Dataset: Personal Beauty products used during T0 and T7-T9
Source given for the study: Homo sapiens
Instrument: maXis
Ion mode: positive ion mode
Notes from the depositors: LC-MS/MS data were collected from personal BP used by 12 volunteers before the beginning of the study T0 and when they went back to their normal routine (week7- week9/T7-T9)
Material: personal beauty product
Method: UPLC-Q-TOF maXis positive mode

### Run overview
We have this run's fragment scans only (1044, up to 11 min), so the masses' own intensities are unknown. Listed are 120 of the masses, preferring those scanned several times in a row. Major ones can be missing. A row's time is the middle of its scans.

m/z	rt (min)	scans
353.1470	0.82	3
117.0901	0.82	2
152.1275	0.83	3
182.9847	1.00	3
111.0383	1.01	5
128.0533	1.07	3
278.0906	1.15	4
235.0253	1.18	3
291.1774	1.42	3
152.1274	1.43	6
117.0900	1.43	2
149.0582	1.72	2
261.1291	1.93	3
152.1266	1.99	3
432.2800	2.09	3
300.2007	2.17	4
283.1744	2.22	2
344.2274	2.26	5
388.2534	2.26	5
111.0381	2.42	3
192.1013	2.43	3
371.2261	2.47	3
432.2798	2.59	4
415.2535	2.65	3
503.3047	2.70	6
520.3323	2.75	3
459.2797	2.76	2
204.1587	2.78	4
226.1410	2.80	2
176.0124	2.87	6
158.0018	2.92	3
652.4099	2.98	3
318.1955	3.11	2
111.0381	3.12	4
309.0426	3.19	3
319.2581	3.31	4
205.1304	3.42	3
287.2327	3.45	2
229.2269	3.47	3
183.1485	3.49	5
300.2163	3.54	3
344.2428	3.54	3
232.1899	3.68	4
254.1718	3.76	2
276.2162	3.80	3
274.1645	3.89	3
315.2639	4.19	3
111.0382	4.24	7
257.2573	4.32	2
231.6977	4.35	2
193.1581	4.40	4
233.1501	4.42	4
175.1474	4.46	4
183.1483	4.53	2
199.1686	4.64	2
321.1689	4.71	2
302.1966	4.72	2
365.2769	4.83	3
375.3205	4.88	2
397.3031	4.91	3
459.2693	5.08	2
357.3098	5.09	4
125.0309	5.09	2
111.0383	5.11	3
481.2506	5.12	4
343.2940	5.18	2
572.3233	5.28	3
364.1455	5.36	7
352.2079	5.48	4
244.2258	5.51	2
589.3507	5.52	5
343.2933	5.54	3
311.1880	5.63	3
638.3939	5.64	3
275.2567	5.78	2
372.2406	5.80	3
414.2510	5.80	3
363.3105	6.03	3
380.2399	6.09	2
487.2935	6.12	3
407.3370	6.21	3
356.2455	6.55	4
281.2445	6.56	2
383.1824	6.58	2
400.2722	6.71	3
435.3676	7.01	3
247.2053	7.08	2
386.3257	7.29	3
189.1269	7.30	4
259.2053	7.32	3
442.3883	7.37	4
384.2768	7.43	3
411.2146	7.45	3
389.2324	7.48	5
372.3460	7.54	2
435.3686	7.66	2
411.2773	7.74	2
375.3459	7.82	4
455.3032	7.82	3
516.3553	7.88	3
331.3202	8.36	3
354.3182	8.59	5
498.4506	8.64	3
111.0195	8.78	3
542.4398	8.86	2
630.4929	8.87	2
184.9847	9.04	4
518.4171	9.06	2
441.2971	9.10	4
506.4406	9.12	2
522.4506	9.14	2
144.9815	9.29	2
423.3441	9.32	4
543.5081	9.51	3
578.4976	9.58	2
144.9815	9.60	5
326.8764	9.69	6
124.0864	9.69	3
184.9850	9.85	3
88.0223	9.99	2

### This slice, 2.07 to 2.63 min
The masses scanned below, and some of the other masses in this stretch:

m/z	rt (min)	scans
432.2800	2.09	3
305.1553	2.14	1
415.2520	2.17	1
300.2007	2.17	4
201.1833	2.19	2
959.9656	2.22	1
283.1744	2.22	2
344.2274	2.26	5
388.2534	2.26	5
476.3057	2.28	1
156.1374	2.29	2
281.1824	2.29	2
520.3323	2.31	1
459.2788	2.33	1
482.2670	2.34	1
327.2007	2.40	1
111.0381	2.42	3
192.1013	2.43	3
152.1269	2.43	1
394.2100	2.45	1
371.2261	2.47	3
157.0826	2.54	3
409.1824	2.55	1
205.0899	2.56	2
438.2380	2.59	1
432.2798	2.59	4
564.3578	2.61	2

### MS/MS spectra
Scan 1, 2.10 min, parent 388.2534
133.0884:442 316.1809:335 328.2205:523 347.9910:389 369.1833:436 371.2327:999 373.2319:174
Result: Ion formula probably C16H38NO9+. This scan alone may not settle the call. Some main peaks are unassigned, so the spectrum may be mixed.

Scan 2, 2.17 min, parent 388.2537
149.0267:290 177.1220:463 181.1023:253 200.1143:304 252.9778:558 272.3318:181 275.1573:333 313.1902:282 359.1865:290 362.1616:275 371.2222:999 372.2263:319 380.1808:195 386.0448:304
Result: Ion formula probably C16H38NO9+. This scan alone may not settle the call.

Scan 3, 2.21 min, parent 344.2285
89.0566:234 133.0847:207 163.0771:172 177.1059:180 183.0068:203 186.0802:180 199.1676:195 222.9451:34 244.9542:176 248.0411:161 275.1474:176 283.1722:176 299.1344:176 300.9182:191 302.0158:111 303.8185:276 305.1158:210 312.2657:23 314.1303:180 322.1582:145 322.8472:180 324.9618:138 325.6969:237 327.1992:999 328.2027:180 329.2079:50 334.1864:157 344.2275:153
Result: Ion formula C14H34NO8+; adduct and structure open. This scan alone may not settle the call. Some main peaks are unassigned, so the spectrum may be mixed.

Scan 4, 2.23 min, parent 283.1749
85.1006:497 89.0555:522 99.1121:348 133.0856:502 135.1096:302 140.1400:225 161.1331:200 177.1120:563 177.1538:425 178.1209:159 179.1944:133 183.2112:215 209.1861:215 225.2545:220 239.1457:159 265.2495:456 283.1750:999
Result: [M+H]+ of C12H26O7; a weak lead is Hexaethylene glycol, OCCOCCOCCOCCOCCOCCO or something close to it. Some main peaks are unassigned, so the spectrum may be mixed.

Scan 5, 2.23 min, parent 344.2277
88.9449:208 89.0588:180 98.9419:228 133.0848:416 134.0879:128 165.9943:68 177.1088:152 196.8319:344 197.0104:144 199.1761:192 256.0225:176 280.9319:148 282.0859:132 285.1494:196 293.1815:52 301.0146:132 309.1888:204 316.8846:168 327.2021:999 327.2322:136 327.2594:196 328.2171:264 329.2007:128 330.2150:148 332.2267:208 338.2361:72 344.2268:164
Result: Ion formula C14H34NO8+; adduct and structure open. This scan alone may not settle the call. Some main peaks are unassigned, so the spectrum may be mixed.

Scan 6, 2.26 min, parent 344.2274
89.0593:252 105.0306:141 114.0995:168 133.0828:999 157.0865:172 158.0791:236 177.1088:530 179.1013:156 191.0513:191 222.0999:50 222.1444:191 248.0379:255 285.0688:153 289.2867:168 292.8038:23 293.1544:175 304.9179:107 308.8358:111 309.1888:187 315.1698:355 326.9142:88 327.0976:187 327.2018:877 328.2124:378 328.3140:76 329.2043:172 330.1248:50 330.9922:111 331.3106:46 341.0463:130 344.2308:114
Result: Ion formula C14H34NO8+; adduct and structure open. This scan alone may not settle the call. Some main peaks are unassigned, so the spectrum may be mixed.

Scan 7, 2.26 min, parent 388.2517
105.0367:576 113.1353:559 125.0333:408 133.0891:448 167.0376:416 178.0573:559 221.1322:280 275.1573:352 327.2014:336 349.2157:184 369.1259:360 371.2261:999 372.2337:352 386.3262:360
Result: Ion formula probably C16H38NO9+. This scan alone may not settle the call.

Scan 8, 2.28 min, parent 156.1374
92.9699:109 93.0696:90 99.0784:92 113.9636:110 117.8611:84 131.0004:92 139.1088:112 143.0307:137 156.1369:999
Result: Ion formula probably C9H18NO+. This scan alone may not settle the call.

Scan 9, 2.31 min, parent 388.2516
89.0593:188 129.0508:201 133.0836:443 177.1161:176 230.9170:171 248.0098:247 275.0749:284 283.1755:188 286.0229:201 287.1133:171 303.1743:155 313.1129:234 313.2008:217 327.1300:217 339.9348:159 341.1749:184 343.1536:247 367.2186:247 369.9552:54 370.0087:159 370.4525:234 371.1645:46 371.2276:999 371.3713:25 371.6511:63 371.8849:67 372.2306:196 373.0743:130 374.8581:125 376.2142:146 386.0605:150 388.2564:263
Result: Ion formula probably C16H38NO9+. This scan alone may not settle the call. Some main peaks are unassigned, so the spectrum may be mixed.

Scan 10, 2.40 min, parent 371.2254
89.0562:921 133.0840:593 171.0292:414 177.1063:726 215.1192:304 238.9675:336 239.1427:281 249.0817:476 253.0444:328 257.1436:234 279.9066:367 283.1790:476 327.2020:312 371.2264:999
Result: Ion formula C16H35O9+; adduct and structure open. This scan alone may not settle the call. Some main peaks are unassigned, so the spectrum may be mixed.

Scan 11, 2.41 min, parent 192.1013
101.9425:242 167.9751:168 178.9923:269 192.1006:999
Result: Ion formula probably C11H14NO2+.

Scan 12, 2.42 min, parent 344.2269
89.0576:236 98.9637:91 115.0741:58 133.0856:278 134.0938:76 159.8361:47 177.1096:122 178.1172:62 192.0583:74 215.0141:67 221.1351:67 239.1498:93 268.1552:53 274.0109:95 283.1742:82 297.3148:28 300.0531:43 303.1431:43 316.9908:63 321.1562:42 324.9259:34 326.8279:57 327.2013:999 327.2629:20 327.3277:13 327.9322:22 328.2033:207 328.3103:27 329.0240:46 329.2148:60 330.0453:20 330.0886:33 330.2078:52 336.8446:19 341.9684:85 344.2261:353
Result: Ion formula probably C14H34NO8+. This ion alone may not settle the call.
Assigned peaks: 344.2261 = C14H34NO8+ precursor | 327.2013 = C14H31O8+ loss of NH3 | 283.1742 = C12H27O7+ loss of C2H7NO | 239.1498 = C10H23O6+ loss of C4H11NO2 | 133.0856 = C6H13O3+ | 115.0741 = C6H11O2+

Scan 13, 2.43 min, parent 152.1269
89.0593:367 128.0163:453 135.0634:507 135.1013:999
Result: Ion formula probably C6H18NO3+. This scan alone may not settle the call.
Assigned peaks: 135.1013 = C6H15O3+ loss of NH3 | 89.0593 = C4H9O2+
Possible structures for C6H14O3 [M+NH4]+ (probability): 2-(2-Ethoxyethoxy)ethanol, CCOCCOCCO 21% | none of these 79%

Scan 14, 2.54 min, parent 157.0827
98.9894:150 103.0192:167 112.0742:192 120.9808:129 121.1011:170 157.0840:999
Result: Ion formula probably C6H14NaO3+. This ion alone may not settle the call.

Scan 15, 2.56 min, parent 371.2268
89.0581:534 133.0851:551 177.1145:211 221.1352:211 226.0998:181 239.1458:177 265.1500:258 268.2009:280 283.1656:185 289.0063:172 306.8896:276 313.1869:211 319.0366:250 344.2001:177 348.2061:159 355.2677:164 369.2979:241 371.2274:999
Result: Ion formula C16H35O9+; adduct and structure open. This scan alone may not settle the call. Some main peaks are unassigned, so the spectrum may be mixed.

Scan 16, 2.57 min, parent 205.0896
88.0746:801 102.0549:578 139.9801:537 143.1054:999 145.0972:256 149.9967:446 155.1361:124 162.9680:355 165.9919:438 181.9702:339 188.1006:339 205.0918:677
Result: Unassigned.

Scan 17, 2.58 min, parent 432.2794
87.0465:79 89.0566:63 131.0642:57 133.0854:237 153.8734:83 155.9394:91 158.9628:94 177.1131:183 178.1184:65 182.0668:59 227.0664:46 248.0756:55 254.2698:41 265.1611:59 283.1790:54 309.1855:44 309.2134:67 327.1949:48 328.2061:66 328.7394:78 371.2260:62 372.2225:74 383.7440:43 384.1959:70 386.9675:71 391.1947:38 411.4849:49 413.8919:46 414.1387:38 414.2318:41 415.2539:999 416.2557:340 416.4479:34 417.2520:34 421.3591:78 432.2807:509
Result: Ion formula probably C18H42NO10+. This ion alone may not settle the call.
Assigned peaks: 432.2807 = C18H42NO10+ precursor | 415.2539 = C18H39O10+ loss of NH3 | 372.2225 = C15H34NO9+ loss of C3H8O | 371.2260 = C16H35O9+ loss of C2H7NO | 182.0668 = C5H12NO6+ | 177.1131 = C8H17O4+ | 133.0854 = C6H13O3+

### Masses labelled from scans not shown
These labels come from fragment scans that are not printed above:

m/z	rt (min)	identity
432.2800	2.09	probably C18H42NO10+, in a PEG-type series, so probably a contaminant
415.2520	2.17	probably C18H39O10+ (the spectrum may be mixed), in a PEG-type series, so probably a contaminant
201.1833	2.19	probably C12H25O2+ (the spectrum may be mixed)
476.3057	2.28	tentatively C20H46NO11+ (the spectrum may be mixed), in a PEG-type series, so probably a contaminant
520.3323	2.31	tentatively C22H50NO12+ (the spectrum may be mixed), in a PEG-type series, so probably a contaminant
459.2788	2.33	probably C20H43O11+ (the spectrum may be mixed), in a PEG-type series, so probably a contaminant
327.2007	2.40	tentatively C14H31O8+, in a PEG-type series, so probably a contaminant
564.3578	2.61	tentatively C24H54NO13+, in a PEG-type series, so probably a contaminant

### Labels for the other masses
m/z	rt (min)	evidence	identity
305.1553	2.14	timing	probably [M+Na]+ of the molecule that gives 283.1744 (tentatively Hexaethylene glycol or an isomer), usually a lab contaminant
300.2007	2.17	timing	probably [M+NH4]+ of the molecule that gives 283.1744 (tentatively Hexaethylene glycol or an isomer), usually a lab contaminant
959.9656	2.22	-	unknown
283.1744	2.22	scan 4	tentatively Hexaethylene glycol or an isomer, C12H26O7 [M+H]+ (the spectrum may be mixed), usually a lab contaminant
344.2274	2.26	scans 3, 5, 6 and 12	probably C14H34NO8+ (the spectrum may be mixed), in a PEG-type series, so probably a contaminant
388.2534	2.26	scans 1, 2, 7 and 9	tentatively C16H38NO9+ (the spectrum may be mixed), in a PEG-type series, so probably a contaminant
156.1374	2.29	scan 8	tentatively C9H18NO+
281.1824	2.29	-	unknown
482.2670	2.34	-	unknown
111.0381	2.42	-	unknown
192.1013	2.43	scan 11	tentatively C11H14NO2+
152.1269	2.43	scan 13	tentatively C6H18NO3+
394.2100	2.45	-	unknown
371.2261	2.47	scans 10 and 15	probably C16H35O9+ (the spectrum may be mixed), in a PEG-type series, so probably a contaminant
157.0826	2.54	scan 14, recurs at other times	tentatively C6H14NaO3+ (perhaps background, or a peak's tail)
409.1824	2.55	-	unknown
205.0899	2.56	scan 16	unknown
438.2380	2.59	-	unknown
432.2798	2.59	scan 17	tentatively C18H42NO10+, in a PEG-type series, so probably a contaminant

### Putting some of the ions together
- At 2.22 min, 3 masses probably come from one molecule, tentatively Hexaethylene glycol or an isomer (C12H26O7), usually a lab contaminant: 283.1744 [M+H]+, 305.1553 [M+Na]+ and 300.2007 [M+NH4]+.